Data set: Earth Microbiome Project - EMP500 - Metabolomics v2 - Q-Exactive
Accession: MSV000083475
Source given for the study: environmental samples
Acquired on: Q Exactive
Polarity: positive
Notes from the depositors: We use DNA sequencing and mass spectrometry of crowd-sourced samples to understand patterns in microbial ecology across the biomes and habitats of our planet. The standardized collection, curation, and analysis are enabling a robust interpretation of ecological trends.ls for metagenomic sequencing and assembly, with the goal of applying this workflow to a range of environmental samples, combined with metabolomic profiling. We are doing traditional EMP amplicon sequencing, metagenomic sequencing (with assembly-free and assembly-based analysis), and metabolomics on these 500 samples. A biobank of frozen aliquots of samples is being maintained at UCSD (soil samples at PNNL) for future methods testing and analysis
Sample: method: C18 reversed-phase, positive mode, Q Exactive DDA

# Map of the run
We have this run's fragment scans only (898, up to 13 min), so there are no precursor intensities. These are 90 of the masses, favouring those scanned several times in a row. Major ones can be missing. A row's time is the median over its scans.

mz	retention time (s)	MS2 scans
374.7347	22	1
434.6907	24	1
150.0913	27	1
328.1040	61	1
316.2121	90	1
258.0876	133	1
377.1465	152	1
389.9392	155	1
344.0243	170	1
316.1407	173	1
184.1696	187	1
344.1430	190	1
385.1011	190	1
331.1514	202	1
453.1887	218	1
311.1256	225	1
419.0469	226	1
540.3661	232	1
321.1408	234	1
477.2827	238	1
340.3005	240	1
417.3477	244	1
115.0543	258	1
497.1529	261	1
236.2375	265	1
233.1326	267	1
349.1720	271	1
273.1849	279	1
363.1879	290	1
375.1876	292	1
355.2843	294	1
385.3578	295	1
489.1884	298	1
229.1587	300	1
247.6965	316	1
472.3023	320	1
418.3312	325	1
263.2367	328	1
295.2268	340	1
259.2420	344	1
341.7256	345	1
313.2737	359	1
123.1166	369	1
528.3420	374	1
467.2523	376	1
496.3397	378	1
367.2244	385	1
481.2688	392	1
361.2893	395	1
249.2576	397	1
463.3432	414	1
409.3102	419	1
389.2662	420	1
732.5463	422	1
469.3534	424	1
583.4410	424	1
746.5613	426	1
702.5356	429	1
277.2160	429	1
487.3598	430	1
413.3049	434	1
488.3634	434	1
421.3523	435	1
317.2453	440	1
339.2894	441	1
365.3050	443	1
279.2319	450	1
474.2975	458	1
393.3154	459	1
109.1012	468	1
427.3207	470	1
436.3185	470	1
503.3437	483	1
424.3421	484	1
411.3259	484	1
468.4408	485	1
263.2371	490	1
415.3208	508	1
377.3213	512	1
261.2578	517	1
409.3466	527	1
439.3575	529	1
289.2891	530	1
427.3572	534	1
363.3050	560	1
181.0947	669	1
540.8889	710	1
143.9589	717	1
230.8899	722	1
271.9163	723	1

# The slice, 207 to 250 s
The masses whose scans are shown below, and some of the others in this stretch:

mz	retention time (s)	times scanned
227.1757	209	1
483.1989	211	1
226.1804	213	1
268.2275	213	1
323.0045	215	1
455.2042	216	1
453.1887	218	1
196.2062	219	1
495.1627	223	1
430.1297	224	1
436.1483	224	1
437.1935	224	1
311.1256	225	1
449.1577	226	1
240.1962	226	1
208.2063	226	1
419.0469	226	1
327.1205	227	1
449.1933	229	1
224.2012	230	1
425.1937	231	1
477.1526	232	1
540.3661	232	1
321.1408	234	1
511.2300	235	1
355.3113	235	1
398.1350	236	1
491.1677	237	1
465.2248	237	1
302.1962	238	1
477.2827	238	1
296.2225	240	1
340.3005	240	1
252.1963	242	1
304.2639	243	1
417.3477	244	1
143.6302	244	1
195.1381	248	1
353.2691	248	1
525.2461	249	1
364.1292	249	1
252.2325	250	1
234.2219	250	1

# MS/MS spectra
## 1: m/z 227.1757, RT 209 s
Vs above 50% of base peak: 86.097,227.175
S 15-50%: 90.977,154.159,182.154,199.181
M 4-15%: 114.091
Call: Composition C12H23N2O2+; not identified further. Class: Carboxylic acids and derivatives.
Annotated peaks:
  86.097 = C5H12N+
  114.091 = C6H12NO+
  154.159 = C10H20N+
  182.154 = C11H20NO+
  199.181 = C11H23N2O+
  227.175 = precursor

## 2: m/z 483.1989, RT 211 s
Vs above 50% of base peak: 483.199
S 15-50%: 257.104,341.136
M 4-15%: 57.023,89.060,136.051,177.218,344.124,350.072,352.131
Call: By mass alone: 89.060 C4H9O2+. Often a marker: 89.060 (polyethylene glycol unit); isomers are possible.

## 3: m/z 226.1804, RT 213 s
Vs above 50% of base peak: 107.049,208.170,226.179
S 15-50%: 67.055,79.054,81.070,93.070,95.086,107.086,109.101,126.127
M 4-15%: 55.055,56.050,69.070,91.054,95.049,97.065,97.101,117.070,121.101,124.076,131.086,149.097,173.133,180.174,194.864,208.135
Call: Composition C13H24NO2+; not identified further.
Annotated peaks:
  55.055 = C4H7+
  56.050 = C3H6N+
  67.055 = C5H7+
  69.070 = C5H9+
  79.054 = C6H7+
  81.070 = C6H9+
  91.054 = C7H7+
  93.070 = C7H9+
  95.049 = C6H7O+
  95.086 = C7H11+
  97.065 = C6H9O+
  97.101 = C7H13+
  107.049 = C7H7O+
  107.086 = C8H11+
  109.101 = C8H13+
  117.070 = C9H9+
  124.076 = C7H10NO+
  126.127 = C8H16N+
  131.086 = C10H11+
  149.097 = C10H13O+
  173.133 = C13H17+
  180.174 = C12H22N+
  208.170 = C13H22NO+
  226.179 = precursor

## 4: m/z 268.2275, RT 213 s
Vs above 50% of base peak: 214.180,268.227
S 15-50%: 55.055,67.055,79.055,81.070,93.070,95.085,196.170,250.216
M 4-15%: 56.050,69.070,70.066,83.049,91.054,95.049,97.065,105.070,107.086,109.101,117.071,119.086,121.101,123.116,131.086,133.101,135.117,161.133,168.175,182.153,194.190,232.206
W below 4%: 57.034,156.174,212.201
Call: Composition C16H30NO2+; not identified further.
Annotated peaks:
  55.055 = C4H7+
  56.050 = C3H6N+
  57.034 = C3H5O+
  67.055 = C5H7+
  69.070 = C5H9+
  70.066 = C4H8N+
  79.055 = C6H7+
  81.070 = C6H9+
  83.049 = C5H7O+
  91.054 = C7H7+
  93.070 = C7H9+
  95.049 = C6H7O+
  95.085 = C7H11+
  97.065 = C6H9O+
  105.070 = C8H9+
  107.086 = C8H11+
  109.101 = C8H13+
  117.071 = C9H9+
  119.086 = C9H11+
  123.116 = C9H15+
  131.086 = C10H11+
  133.101 = C10H13+
  135.117 = C10H15+
  156.174 = C10H22N+
  168.175 = C11H22N+
  182.153 = C11H20NO+
  194.190 = C13H24N+
  196.170 = C12H22NO+
  212.201 = C13H26NO+
  214.180 = C12H24NO2+
  232.206 = C16H26N+
  250.216 = C16H28NO+
  268.227 = precursor

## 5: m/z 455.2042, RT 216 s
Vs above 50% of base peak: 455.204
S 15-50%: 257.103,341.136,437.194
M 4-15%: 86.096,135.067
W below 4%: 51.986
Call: Mass differences fit H2O to 437.194. Formula candidates: C22H27N6O5+, score 0.52. If right, neutral C22H26N6O5, [M+H]+. Assuming C22H27N6O5+: peaks explained: 437.194 C22H25N6O4+, 341.136 C16H17N6O3+, 257.103 C13H13N4O2+, 135.067 C6H7N4+, 86.096 C5H12N+.

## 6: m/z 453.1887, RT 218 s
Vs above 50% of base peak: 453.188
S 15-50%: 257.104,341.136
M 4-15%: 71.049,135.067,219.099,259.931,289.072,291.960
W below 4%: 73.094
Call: By mass alone: 135.067 C6H7N4+, 71.049 C4H7O+. Formula candidates: C22H25N6O5+, score 0.12.

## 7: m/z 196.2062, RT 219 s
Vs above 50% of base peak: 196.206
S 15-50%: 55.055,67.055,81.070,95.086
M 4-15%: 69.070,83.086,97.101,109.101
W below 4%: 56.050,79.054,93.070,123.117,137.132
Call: Composition C13H26N+; not identified further.
Annotated peaks:
  55.055 = C4H7+
  56.050 = C3H6N+
  67.055 = C5H7+
  69.070 = C5H9+
  79.054 = C6H7+
  81.070 = C6H9+
  83.086 = C6H11+
  93.070 = C7H9+
  95.086 = C7H11+
  97.101 = C7H13+
  109.101 = C8H13+
  123.117 = C9H15+
  137.132 = C10H17+
  196.206 = precursor

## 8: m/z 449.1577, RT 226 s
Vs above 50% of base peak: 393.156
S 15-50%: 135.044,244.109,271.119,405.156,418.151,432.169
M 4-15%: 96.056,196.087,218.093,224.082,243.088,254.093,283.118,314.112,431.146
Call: Ion C22H21N6O5+, likely [M+H]+ of C22H20N6O5; structure open. A better scan would help confirm this.
Annotated peaks:
  96.056 = C4H6N3+
  135.044 = C8H7O2+
  196.087 = C12H10N3+
  218.093 = C11H12N3O2+
  224.082 = C13H10N3O+
  243.088 = C12H11N4O2+
  244.109 = C13H14N3O2+
  254.093 = C14H12N3O2+
  271.119 = C14H15N4O2+
  283.118 = C15H15N4O2+
  393.156 = C21H21N4O4+
  431.146 = C22H19N6O4+

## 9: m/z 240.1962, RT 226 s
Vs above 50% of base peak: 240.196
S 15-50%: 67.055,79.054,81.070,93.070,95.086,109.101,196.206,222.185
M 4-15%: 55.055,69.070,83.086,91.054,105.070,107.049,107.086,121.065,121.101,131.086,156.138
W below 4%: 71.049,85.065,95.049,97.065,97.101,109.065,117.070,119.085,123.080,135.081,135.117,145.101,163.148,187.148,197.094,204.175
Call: Composition C14H26NO2+; not identified further.
Annotated peaks:
  55.055 = C4H7+
  67.055 = C5H7+
  69.070 = C5H9+
  71.049 = C4H7O+
  79.054 = C6H7+
  81.070 = C6H9+
  83.086 = C6H11+
  85.065 = C5H9O+
  91.054 = C7H7+
  93.070 = C7H9+
  95.049 = C6H7O+
  95.086 = C7H11+
  97.065 = C6H9O+
  97.101 = C7H13+
  105.070 = C8H9+
  107.049 = C7H7O+
  107.086 = C8H11+
  109.065 = C7H9O+
  109.101 = C8H13+
  117.070 = C9H9+
  119.085 = C9H11+
  121.065 = C8H9O+
  123.080 = C8H11O+
  131.086 = C10H11+
  135.117 = C10H15+
  145.101 = C11H13+
  156.138 = C9H18NO+
  163.148 = C12H19+
  187.148 = C14H19+
  196.206 = C13H26N+
  204.175 = C14H22N+
  222.185 = C14H24NO+
  240.196 = precursor

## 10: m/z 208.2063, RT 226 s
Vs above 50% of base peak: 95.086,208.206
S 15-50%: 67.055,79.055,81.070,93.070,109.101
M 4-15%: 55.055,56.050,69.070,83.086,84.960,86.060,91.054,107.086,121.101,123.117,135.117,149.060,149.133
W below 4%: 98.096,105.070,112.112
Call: Ion C14H26N+, likely [M+H]+ of C14H25N; structure open.
Annotated peaks:
  55.055 = C4H7+
  56.050 = C3H6N+
  67.055 = C5H7+
  69.070 = C5H9+
  79.055 = C6H7+
  81.070 = C6H9+
  83.086 = C6H11+
  91.054 = C7H7+
  93.070 = C7H9+
  95.086 = C7H11+
  98.096 = C6H12N+
  105.070 = C8H9+
  107.086 = C8H11+
  109.101 = C8H13+
  112.112 = C7H14N+
  123.117 = C9H15+
  135.117 = C10H15+
  149.133 = C11H17+
  208.206 = precursor

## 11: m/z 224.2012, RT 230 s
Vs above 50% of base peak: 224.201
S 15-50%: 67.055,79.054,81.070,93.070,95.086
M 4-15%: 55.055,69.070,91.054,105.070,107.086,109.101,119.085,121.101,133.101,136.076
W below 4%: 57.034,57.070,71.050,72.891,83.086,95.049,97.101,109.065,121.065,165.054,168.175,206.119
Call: Composition C14H26NO+; not identified further.
Annotated peaks:
  55.055 = C4H7+
  57.034 = C3H5O+
  57.070 = C4H9+
  67.055 = C5H7+
  69.070 = C5H9+
  71.050 = C4H7O+
  79.054 = C6H7+
  81.070 = C6H9+
  83.086 = C6H11+
  91.054 = C7H7+
  93.070 = C7H9+
  95.049 = C6H7O+
  95.086 = C7H11+
  97.101 = C7H13+
  105.070 = C8H9+
  107.086 = C8H11+
  109.065 = C7H9O+
  109.101 = C8H13+
  119.085 = C9H11+
  121.065 = C8H9O+
  168.175 = C11H22N+
  224.201 = precursor

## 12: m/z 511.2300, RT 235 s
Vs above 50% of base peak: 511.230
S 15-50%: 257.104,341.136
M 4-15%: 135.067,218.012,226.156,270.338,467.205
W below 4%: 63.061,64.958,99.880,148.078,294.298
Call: By mass alone: 135.067 C6H7N4+. Formula candidates: C25H31N6O6+, score 0.10.

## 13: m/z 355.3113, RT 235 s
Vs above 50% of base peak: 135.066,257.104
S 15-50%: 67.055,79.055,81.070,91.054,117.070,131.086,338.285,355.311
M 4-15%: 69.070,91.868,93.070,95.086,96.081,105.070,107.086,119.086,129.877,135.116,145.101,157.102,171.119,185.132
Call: Mass differences fit NH3 to 338.285. By mass alone: 145.101 C11H13+, 135.066 C6H7N4+, 131.086 C10H11+, 119.086 C9H11+, 117.070 C9H9+, 107.086 C8H11+, 105.070 C8H9+, 96.081 C6H10N+, 95.086 C7H11+, 93.070 C7H9+, 91.054 C7H7+, 81.070 C6H9+, 79.055 C6H7+, 69.070 C5H9+, 67.055 C5H7+. Often a marker: 91.054 (benzyl or tropylium); isomers are possible.

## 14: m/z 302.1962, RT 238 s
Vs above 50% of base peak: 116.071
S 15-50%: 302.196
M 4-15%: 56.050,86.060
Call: Ion C15H28NO5+, likely [M+H]+ of C15H27NO5; structure open.
Annotated peaks:
  56.050 = C3H6N+
  86.060 = C4H8NO+
  116.071 = C5H10NO2+
  302.196 = precursor

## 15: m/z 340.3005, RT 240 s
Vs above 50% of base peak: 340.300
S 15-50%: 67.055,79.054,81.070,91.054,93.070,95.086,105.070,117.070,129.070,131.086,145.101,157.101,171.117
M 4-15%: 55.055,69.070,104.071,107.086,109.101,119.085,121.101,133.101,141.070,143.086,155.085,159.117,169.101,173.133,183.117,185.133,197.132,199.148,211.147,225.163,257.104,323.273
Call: Tentative composition C24H38N+.
Annotated peaks:
  55.055 = C4H7+
  67.055 = C5H7+
  69.070 = C5H9+
  79.054 = C6H7+
  81.070 = C6H9+
  91.054 = C7H7+
  93.070 = C7H9+
  95.086 = C7H11+
  105.070 = C8H9+
  107.086 = C8H11+
  109.101 = C8H13+
  117.070 = C9H9+
  119.085 = C9H11+
  129.070 = C10H9+
  131.086 = C10H11+
  133.101 = C10H13+
  141.070 = C11H9+
  143.086 = C11H11+
  145.101 = C11H13+
  155.085 = C12H11+
  157.101 = C12H13+
  159.117 = C12H15+
  169.101 = C13H13+
  171.117 = C13H15+
  173.133 = C13H17+
  183.117 = C14H15+
  185.133 = C14H17+
  197.132 = C15H17+
  199.148 = C15H19+
  211.147 = C16H19+
  225.163 = C17H21+
  323.273 = C24H35+
  340.300 = precursor

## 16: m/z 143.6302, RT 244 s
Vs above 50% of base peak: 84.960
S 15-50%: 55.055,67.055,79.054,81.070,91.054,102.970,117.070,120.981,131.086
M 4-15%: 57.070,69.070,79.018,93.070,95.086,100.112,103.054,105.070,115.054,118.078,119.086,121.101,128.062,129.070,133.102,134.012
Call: No annotation.

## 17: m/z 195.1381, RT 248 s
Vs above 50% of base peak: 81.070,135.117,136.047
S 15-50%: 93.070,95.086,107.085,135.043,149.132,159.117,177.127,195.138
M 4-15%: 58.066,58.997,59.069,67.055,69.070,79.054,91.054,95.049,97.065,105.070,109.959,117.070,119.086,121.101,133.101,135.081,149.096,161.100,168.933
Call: Composition C12H19O2+; not identified further.
Annotated peaks:
  67.055 = C5H7+
  69.070 = C5H9+
  79.054 = C6H7+
  81.070 = C6H9+
  91.054 = C7H7+
  93.070 = C7H9+
  95.049 = C6H7O+
  95.086 = C7H11+
  97.065 = C6H9O+
  105.070 = C8H9+
  107.085 = C8H11+
  117.070 = C9H9+
  119.086 = C9H11+
  133.101 = C10H13+
  135.081 = C9H11O+
  135.117 = C10H15+
  149.096 = C10H13O+
  149.132 = C11H17+
  159.117 = C12H15+
  177.127 = C12H17O+
  195.138 = precursor

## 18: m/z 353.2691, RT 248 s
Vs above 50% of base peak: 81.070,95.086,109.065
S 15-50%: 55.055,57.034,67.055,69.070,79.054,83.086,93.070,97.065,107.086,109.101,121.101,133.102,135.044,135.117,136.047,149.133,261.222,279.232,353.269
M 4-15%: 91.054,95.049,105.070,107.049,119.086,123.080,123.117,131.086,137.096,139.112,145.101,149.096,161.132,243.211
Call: Tentatively the lipid MG 18:3 (C21H36O4, [M+H]+).
Annotated peaks:
  55.055 = C4H7+
  57.034 = C3H5O+
  67.055 = C5H7+
  69.070 = C5H9+
  79.054 = C6H7+
  81.070 = C6H9+
  83.086 = C6H11+
  91.054 = C7H7+
  93.070 = C7H9+
  95.049 = C6H7O+
  95.086 = C7H11+
  97.065 = C6H9O+
  105.070 = C8H9+
  107.049 = C7H7O+
  107.086 = C8H11+
  109.065 = C7H9O+
  109.101 = C8H13+
  119.086 = C9H11+
  123.080 = C8H11O+
  123.117 = C9H15+
  131.086 = C10H11+
  133.102 = C10H13+
  135.044 = C8H7O2+
  135.117 = C10H15+
  137.096 = C9H13O+
  139.112 = C9H15O+
  145.101 = C11H13+
  149.096 = C10H13O+
  149.133 = C11H17+
  161.132 = C12H17+
  243.211 = C18H27+
  261.222 = C18H29O+
  279.232 = C18H31O2+
  353.269 = precursor

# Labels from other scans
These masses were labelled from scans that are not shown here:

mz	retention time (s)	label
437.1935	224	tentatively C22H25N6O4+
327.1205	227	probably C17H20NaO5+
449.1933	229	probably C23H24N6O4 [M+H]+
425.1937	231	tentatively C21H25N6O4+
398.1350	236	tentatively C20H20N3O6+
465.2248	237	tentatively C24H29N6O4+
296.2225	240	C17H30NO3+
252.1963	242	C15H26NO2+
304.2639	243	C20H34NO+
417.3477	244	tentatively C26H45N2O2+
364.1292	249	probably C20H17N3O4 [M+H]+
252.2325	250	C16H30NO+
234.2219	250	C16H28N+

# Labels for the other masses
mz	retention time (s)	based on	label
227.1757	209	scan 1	C12H23N2O2+
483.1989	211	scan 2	unknown
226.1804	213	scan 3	C13H24NO2+
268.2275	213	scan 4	C16H30NO2+
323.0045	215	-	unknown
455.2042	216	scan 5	unknown
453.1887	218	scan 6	unknown
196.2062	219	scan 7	C13H26N+
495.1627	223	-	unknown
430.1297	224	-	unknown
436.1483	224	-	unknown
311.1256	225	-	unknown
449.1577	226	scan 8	probably C22H20N6O5 [M+H]+
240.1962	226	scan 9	C14H26NO2+
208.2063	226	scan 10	probably C14H25N [M+H]+
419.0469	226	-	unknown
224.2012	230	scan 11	C14H26NO+
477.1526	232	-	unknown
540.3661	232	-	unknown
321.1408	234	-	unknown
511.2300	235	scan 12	unknown
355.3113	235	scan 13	unknown
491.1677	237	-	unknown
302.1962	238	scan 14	probably C15H27NO5 [M+H]+
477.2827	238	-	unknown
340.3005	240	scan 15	tentatively C24H38N+
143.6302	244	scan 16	unknown
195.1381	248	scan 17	C12H19O2+
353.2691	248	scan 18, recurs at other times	tentatively MG 18:3, C21H36O4 [M+H]+ (perhaps background, or a peak's tail)
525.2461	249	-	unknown